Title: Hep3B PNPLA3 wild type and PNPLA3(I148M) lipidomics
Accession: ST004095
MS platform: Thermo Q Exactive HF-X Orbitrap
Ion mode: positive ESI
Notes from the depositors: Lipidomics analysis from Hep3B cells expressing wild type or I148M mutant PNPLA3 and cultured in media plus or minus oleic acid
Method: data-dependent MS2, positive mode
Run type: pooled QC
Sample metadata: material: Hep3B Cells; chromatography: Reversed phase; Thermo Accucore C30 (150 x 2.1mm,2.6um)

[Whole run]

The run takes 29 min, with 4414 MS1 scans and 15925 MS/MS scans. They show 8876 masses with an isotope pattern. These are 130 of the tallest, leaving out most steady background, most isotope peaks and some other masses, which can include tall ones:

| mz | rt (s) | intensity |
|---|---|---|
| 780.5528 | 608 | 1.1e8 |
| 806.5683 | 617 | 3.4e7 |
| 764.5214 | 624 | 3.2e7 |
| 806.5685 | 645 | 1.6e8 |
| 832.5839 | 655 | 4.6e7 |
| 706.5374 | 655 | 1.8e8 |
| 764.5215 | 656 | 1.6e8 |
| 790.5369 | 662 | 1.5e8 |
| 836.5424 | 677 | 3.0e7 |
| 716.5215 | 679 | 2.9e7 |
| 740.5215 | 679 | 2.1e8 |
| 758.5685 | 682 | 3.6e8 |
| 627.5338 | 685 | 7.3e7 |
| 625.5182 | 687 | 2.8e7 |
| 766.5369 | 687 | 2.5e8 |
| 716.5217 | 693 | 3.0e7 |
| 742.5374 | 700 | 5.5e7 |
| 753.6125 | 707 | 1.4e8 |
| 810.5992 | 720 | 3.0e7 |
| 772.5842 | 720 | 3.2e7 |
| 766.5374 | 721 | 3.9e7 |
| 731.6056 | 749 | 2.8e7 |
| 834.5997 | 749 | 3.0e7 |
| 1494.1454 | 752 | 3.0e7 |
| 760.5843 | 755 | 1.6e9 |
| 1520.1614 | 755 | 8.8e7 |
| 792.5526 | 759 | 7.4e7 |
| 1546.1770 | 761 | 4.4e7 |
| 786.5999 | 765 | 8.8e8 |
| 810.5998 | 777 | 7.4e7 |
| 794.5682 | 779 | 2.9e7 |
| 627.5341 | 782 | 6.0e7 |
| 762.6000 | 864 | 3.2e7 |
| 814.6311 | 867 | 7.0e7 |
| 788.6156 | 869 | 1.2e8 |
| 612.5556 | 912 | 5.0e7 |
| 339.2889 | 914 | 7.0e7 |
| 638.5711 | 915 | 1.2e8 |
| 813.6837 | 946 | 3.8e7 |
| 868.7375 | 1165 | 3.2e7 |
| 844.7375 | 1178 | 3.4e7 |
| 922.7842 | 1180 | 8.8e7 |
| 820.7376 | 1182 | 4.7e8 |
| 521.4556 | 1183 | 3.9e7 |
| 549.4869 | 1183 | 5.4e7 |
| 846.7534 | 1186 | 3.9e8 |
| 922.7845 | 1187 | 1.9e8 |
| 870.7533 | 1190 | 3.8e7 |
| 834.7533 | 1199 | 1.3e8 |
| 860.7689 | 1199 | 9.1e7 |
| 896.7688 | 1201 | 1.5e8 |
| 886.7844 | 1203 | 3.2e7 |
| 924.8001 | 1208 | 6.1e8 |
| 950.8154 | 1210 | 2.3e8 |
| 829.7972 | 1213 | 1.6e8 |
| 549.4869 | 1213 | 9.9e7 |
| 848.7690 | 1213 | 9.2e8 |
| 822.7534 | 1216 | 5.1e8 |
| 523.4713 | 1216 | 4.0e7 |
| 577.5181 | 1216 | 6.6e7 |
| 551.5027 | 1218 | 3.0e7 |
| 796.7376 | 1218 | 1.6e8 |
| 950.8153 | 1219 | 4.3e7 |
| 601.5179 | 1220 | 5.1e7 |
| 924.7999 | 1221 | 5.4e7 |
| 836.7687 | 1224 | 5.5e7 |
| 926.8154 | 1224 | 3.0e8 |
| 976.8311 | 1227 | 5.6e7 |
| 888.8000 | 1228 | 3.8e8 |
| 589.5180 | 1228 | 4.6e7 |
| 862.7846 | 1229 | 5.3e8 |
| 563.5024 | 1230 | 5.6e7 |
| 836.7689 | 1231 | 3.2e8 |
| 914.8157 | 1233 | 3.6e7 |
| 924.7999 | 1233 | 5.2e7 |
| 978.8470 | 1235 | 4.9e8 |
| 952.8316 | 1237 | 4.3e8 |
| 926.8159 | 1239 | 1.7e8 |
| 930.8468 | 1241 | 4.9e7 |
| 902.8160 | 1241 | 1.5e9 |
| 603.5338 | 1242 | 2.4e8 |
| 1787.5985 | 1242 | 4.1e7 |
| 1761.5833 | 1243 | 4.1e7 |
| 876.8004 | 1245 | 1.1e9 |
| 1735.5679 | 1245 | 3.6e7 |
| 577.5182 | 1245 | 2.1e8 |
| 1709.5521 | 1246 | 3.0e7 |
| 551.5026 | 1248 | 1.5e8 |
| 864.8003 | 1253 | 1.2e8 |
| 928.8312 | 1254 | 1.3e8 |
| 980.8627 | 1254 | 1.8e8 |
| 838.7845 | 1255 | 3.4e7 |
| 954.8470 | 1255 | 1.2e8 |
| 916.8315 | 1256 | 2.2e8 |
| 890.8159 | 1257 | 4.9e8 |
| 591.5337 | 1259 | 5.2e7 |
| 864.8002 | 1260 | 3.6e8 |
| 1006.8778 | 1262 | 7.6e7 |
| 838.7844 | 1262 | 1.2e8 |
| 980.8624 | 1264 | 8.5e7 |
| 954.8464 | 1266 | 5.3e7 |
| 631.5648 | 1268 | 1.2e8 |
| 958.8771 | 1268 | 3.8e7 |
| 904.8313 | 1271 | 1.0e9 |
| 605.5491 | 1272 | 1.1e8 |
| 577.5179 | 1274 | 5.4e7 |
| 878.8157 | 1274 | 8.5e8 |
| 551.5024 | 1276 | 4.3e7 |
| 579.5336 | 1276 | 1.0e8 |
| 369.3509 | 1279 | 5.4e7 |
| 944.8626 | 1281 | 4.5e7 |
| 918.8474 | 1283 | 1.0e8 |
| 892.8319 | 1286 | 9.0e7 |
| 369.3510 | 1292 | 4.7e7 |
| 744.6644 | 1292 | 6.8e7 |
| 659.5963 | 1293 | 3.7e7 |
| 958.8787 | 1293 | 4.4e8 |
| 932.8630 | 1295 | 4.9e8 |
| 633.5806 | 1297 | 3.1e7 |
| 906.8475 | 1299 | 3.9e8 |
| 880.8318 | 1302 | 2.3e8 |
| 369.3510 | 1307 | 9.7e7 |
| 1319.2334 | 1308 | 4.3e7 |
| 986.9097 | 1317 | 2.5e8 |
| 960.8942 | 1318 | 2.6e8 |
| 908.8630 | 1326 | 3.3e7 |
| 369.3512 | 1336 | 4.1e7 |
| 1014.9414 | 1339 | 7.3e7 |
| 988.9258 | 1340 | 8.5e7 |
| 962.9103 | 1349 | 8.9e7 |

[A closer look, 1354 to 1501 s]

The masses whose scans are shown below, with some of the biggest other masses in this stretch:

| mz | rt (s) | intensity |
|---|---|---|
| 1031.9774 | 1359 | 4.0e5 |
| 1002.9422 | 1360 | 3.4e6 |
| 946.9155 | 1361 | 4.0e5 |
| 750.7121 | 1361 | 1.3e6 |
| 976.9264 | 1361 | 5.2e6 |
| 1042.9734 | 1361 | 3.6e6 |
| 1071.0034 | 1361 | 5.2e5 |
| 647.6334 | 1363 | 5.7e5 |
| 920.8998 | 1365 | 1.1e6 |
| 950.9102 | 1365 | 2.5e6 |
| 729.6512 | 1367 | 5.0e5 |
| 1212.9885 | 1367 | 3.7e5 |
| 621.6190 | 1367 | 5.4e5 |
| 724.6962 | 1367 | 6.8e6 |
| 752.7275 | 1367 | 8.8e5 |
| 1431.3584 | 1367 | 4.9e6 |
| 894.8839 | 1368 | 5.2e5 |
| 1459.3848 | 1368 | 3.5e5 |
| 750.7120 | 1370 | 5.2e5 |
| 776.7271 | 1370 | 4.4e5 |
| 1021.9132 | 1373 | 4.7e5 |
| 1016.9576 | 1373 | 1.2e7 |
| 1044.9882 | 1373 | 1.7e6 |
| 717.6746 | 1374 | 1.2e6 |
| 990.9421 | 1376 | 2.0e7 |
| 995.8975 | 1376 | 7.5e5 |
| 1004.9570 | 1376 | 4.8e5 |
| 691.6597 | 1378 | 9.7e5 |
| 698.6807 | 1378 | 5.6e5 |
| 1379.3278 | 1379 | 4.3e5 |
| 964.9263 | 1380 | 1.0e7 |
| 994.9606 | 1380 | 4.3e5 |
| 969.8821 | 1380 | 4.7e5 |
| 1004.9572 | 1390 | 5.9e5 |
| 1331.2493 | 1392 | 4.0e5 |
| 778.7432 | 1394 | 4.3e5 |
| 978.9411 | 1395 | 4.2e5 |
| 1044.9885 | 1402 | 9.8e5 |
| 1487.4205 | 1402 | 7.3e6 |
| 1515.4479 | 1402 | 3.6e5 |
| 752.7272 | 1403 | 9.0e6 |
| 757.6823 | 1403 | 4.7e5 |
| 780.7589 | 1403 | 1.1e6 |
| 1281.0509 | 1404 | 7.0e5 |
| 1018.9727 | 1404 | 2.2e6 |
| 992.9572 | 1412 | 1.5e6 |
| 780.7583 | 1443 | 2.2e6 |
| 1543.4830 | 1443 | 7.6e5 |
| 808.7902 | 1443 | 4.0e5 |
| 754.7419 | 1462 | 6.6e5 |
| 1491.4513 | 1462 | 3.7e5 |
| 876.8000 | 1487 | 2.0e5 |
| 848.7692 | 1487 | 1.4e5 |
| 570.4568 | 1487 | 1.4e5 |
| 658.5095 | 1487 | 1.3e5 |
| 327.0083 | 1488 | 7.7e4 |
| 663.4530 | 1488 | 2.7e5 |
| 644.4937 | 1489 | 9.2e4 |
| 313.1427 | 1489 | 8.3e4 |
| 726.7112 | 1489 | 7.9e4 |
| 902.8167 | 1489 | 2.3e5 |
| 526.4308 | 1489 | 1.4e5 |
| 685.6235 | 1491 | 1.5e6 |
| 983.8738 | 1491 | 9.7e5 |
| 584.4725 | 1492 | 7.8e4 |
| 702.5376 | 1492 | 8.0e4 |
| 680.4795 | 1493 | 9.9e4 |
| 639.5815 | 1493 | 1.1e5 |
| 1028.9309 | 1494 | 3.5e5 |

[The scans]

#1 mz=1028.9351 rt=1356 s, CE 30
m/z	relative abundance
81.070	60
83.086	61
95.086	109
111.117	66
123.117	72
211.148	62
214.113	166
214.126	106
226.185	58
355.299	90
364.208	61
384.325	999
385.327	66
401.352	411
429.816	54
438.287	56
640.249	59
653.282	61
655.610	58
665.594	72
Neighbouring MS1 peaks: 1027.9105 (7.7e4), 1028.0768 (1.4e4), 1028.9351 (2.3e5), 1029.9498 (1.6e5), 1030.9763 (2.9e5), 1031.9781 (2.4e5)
Not annotated.

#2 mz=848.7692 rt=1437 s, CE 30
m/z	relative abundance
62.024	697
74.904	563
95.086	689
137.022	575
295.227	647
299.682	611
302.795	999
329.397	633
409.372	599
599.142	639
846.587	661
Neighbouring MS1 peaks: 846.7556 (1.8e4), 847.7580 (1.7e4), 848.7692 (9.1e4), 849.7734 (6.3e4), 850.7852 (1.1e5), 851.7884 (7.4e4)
Ion formula probably C53H102NO6+. Much of the strong signal is not assigned to this ion.

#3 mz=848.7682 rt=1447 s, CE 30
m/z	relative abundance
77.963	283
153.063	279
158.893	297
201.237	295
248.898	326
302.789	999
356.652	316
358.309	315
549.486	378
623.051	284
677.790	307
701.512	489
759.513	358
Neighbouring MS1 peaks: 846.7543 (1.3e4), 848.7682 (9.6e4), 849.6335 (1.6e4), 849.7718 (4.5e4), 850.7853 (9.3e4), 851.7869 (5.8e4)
Ion formula probably C53H102NO6+. Much of the strong signal is not assigned to this ion.

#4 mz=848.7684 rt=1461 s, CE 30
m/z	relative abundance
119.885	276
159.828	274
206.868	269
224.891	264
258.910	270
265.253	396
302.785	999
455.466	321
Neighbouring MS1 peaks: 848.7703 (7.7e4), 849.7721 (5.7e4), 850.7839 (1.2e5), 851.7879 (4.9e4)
Ion formula probably C53H102NO6+. Much of the strong signal is not assigned to this ion.

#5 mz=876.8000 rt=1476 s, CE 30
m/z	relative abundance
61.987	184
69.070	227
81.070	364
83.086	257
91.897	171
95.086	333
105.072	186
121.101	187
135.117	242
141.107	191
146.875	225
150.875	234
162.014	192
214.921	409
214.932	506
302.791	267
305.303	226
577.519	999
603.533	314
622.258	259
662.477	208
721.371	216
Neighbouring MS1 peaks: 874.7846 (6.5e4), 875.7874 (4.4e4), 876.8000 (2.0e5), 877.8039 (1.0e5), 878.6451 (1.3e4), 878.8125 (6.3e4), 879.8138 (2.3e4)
Level 3: TG 52:2 | C55H102O6 | [M+NH4]+.
Peaks: m/z 69.070 C5H9+; m/z 81.070 C6H9+; m/z 83.086 C6H11+; m/z 95.086 C7H11+; m/z 121.101 C9H13+; m/z 135.117 C10H15+; m/z 577.519 C37H69O4+

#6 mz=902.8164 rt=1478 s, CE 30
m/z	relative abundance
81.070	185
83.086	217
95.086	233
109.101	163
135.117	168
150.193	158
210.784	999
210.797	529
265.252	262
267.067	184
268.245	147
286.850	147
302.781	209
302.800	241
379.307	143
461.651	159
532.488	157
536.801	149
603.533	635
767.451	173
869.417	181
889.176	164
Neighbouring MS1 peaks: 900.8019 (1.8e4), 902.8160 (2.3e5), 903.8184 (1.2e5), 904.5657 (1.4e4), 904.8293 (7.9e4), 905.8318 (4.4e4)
triacylglycerol; TG 54:3; C57H104O6; [M+NH4]+.
Peaks: m/z 81.070 C6H9+; m/z 83.086 C6H11+; m/z 95.086 C7H11+; m/z 109.101 C8H13+; m/z 135.117 C10H15+; m/z 379.307 C20H43O6+

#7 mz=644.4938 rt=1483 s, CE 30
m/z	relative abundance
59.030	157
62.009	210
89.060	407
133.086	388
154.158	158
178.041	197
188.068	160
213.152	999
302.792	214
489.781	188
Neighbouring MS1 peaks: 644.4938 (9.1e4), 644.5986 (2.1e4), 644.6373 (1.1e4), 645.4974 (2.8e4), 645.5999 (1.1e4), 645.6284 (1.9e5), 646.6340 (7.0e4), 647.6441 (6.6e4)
Ion formula probably C32H70NO11+. (p = 0.55).
Peaks: m/z 89.060 C4H9O2+; m/z 133.086 C6H13O3+; m/z 213.152 C15H19N+•

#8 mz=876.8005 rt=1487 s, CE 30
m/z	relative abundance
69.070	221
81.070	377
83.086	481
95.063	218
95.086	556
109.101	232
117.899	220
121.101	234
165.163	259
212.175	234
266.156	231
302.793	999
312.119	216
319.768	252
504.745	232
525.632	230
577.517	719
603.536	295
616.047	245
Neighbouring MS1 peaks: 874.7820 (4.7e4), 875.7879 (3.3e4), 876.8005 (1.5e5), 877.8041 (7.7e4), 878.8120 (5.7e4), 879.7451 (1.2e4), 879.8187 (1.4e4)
Ion formula probably C55H106NO6+.

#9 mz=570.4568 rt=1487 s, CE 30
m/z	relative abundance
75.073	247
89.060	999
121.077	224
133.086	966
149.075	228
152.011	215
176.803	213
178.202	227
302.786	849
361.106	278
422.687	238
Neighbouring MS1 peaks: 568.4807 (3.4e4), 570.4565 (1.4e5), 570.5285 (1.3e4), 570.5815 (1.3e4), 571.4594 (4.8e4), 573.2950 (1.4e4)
Not annotated.

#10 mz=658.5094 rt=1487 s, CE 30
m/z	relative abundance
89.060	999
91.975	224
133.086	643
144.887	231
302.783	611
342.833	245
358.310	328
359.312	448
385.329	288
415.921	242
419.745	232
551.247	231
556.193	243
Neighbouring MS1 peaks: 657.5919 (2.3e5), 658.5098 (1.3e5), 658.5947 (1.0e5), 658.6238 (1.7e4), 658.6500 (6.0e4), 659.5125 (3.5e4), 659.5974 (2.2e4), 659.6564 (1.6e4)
Ion formula probably C33H72NO11+. The spectrum may be mixed.

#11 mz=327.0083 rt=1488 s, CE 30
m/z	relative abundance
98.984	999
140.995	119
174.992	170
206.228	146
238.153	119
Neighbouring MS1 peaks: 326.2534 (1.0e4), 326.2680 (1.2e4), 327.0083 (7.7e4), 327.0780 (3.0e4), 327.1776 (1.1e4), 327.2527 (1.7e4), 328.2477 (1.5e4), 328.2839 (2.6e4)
Candidate ion formulas, none certain: C7H13NaO11P+, score 0.30.

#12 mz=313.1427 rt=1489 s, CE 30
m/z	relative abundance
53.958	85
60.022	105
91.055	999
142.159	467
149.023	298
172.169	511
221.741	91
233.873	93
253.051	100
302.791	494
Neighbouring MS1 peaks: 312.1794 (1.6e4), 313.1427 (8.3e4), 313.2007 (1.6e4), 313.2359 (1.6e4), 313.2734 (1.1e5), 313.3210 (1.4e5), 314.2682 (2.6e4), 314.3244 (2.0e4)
No confident match or formula. The spectrum may be mixed.

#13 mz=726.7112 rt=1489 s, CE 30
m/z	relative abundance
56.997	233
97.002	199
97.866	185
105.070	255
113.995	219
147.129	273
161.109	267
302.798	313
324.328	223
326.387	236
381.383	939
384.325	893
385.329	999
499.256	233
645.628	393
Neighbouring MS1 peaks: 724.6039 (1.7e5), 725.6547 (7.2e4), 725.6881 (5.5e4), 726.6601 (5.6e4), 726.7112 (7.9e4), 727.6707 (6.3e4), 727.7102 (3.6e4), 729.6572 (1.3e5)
Not annotated.

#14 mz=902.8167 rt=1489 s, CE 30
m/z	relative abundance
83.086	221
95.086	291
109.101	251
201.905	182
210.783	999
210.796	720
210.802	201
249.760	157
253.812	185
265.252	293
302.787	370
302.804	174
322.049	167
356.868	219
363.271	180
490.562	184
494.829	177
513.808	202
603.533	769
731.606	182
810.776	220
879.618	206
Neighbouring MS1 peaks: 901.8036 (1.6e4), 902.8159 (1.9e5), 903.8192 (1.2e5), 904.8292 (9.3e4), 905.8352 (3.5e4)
Lipid: TG 54:3 (C57H104O6, [M+NH4]+).
Peaks: m/z 83.086 C6H11+; m/z 95.086 C7H11+; m/z 109.101 C8H13+

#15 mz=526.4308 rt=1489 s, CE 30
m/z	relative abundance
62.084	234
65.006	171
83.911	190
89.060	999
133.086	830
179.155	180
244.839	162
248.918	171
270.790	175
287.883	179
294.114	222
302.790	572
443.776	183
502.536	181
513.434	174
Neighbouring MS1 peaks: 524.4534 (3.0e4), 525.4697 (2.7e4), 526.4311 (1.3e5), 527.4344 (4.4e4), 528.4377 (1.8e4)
Unknown.

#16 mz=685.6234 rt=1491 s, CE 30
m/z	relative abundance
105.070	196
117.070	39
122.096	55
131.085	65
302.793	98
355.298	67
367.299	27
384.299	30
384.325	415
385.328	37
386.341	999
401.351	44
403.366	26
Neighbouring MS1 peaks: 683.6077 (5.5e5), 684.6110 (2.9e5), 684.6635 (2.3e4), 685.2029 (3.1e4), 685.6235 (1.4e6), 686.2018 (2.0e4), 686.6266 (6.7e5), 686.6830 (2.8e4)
Ion formula probably C44H81N2O3+.

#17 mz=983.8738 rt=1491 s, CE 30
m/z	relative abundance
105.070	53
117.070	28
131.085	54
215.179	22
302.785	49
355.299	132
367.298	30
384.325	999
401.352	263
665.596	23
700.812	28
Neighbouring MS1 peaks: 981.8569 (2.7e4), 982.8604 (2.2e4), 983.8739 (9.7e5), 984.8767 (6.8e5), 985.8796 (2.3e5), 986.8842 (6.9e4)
Not annotated.

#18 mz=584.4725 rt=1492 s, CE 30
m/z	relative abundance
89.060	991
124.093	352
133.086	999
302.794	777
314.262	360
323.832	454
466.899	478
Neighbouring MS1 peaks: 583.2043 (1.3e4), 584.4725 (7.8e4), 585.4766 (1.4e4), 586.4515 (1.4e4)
Ion formula probably C30H66NO9+. (p = 0.69).
Possible structures for C30H62O9 [M+NH4]+ (probability): CCCCCCCCCCCCCCOCCOCCOCCOCCOCCOCCOCCOCCO: 0.43; none of these: 0.57
Peaks: m/z 89.060 C4H9O2+; m/z 133.086 C6H13O3+; m/z 314.262 C22H34O+•

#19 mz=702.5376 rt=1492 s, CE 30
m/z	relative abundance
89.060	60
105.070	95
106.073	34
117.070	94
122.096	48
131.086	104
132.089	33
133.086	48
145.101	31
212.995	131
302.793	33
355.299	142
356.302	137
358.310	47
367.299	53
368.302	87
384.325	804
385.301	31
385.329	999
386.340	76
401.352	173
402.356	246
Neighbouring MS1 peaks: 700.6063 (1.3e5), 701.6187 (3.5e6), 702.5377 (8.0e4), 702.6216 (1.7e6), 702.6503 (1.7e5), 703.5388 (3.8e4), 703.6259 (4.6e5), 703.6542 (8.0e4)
Unassigned. The spectrum may be mixed.

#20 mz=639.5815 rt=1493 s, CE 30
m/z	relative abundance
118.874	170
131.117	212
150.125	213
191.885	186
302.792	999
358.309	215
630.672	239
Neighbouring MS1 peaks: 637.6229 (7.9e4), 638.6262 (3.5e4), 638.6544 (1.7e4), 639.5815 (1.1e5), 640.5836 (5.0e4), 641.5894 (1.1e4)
Likely inorganic or metal-containing ion. (p = 0.65)

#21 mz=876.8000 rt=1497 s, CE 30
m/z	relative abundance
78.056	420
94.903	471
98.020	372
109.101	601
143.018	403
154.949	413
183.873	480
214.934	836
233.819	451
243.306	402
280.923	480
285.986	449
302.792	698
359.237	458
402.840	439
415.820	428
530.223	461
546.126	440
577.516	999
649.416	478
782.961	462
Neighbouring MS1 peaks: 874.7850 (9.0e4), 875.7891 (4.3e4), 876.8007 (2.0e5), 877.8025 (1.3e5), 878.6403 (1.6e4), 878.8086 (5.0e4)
Ion formula probably C55H106NO6+. Much of the strong signal is not assigned to this ion.

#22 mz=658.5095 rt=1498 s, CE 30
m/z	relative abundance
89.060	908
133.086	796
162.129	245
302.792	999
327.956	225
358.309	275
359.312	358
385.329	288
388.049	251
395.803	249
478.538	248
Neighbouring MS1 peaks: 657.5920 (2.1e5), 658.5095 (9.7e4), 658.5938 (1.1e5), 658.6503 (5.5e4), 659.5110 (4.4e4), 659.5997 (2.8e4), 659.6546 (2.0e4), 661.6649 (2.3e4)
Ion formula probably C33H72NO11+. Much of the strong signal is not assigned to this ion. The spectrum may be mixed.

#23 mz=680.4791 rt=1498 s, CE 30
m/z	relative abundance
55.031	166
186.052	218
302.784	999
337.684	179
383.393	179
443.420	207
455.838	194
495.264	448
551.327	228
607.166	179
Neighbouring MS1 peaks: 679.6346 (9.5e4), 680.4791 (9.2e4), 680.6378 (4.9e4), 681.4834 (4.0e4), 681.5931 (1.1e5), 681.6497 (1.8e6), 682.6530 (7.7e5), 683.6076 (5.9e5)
Ion formula probably C42H67NO4P+. Another ion of the same compound would help confirm this. Much of the strong signal is not assigned to this ion.

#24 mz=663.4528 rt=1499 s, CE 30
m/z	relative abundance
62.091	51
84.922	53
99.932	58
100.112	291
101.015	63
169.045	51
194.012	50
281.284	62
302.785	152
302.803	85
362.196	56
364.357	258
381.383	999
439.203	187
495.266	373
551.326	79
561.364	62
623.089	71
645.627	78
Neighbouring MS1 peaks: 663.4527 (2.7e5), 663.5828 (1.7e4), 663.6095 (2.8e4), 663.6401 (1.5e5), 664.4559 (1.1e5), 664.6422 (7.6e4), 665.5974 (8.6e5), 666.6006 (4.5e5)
Ion C42H64O4P+, likely [M+H]+ of C42H63O4P; structure open.

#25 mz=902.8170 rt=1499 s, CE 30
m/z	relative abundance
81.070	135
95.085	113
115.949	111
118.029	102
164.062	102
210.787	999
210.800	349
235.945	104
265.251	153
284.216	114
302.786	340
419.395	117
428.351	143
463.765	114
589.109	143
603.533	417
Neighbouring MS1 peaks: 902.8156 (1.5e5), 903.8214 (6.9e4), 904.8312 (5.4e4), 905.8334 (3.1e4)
Level 3: TG 54:3 | C57H104O6 | [M+NH4]+.
Peaks: m/z 81.070 C6H9+; m/z 95.085 C7H11+; m/z 118.029 C7H4NO+; m/z 164.062 C13H8+•

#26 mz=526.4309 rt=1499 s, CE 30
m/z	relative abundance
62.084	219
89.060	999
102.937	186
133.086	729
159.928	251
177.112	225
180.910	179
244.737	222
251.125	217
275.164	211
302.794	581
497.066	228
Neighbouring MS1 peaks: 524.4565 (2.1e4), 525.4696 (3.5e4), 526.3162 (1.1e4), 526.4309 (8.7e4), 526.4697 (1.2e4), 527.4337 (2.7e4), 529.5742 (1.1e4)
Ion formula probably C27H60NO8+. This spectrum alone may not be enough to confirm it.

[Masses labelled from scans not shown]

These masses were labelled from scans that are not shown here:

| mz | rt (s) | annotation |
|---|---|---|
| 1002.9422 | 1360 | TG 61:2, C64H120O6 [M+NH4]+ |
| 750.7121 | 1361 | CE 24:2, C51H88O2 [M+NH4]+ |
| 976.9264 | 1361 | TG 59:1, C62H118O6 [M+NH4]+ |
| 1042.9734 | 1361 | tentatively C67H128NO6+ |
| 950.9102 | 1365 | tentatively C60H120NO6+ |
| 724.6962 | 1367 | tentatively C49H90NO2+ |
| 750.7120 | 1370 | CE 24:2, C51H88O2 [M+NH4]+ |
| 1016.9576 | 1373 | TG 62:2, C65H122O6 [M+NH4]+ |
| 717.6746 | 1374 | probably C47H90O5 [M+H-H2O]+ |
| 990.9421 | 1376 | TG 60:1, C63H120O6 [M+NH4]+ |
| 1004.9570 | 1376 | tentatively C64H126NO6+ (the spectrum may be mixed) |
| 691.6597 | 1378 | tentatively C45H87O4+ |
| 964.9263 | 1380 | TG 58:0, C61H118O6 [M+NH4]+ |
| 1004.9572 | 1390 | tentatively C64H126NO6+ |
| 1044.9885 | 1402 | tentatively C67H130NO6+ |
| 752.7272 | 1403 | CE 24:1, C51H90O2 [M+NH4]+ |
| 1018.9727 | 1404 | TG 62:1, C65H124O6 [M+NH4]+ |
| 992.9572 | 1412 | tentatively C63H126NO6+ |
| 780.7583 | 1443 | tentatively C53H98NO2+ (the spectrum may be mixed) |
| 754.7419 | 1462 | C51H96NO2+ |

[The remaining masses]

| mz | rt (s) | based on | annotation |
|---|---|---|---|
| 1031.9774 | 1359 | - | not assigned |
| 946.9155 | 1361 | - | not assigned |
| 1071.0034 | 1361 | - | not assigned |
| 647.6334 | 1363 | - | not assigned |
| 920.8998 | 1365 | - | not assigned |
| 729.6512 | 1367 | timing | probably [M+Na]+ of the molecule that gives 724.6962 (tentatively C49H86O2) |
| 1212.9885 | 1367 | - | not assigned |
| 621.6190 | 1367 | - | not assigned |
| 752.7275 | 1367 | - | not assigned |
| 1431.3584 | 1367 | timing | probably [2M+NH4]+ of the molecule that gives 724.6962 (tentatively C49H86O2) |
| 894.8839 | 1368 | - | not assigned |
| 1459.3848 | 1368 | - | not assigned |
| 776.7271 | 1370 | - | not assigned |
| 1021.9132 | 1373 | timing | probably [M+Na]+ of the molecule that gives 1016.9576 (TG 62:2) |
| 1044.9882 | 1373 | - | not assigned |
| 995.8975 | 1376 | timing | probably [M+Na]+ of the molecule that gives 990.9421 (TG 60:1) |
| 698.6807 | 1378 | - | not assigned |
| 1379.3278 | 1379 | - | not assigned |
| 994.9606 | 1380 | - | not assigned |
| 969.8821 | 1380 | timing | probably [M+Na]+ of the molecule that gives 964.9263 (TG 58:0) |
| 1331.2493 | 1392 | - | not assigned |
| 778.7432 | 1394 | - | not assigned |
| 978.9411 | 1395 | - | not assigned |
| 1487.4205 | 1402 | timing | probably [2M+NH4]+ of the molecule that gives 752.7272 (CE 24:1) |
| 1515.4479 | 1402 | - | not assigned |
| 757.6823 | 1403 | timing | probably [M+Na]+ of the molecule that gives 752.7272 (CE 24:1) |
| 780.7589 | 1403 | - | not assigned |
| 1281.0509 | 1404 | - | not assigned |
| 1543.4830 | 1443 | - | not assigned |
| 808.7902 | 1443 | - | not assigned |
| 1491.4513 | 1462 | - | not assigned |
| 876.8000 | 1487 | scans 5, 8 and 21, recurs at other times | TG 52:2, C55H102O6 [M+NH4]+ (perhaps background, or a peak's tail) |
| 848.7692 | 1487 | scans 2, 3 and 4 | tentatively C53H102NO6+ (the spectrum may be mixed) |
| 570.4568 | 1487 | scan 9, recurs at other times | not assigned (perhaps background, or a peak's tail) |
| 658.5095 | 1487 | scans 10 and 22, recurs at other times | tentatively C33H72NO11+ (the spectrum may be mixed) (perhaps background, or a peak's tail) |
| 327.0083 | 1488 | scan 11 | not assigned |
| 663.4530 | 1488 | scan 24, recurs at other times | probably C42H63O4P [M+H]+ (perhaps background, or a peak's tail) |
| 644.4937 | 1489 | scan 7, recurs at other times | tentatively C32H70NO11+ (perhaps background, or a peak's tail) |
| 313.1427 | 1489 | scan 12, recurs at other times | not assigned (perhaps background, or a peak's tail) |
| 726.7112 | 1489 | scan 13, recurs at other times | not assigned (perhaps background, or a peak's tail) |
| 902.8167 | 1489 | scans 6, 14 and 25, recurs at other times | TG 54:3, C57H104O6 [M+NH4]+ (perhaps background, or a peak's tail) |
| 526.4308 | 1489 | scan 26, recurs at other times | tentatively C27H60NO8+ (perhaps background, or a peak's tail) |
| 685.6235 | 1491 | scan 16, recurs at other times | tentatively C44H81N2O3+ (perhaps background, or a peak's tail) |
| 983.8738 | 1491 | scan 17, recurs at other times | not assigned (perhaps background, or a peak's tail) |
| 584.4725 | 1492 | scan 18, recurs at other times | tentatively C30H66NO9+ (perhaps background, or a peak's tail) |
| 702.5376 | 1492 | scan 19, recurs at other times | not assigned (perhaps background, or a peak's tail) |
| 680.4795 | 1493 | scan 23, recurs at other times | tentatively C42H67NO4P+ (the spectrum may be mixed) (perhaps background, or a peak's tail) |
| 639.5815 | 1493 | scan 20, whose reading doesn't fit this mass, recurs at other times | not assigned (perhaps background, or a peak's tail) |
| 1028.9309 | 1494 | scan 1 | not assigned |

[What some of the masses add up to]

- At 1367 s, 3 masses probably come from one molecule, C49H86O2: 724.6962 [M+NH4]+, 729.6512 [M+Na]+ and 1431.3584 [2M+NH4]+.
- At 1373 s, 2 masses probably come from one molecule, TG 62:2 (C65H122O6): 1016.9576 [M+NH4]+ and 1021.9132 [M+Na]+.
- At 1376 s, 2 masses probably come from one molecule, TG 60:1 (C63H120O6): 990.9421 [M+NH4]+ and 995.8975 [M+Na]+.
- At 1380 s, 2 masses probably come from one molecule, TG 58:0 (C61H118O6): 964.9263 [M+NH4]+ and 969.8821 [M+Na]+.
- At 1403 s, 3 masses probably come from one molecule, CE 24:1 (C51H90O2): 752.7272 [M+NH4]+, 757.6823 [M+Na]+ and 1487.4205 [2M+NH4]+.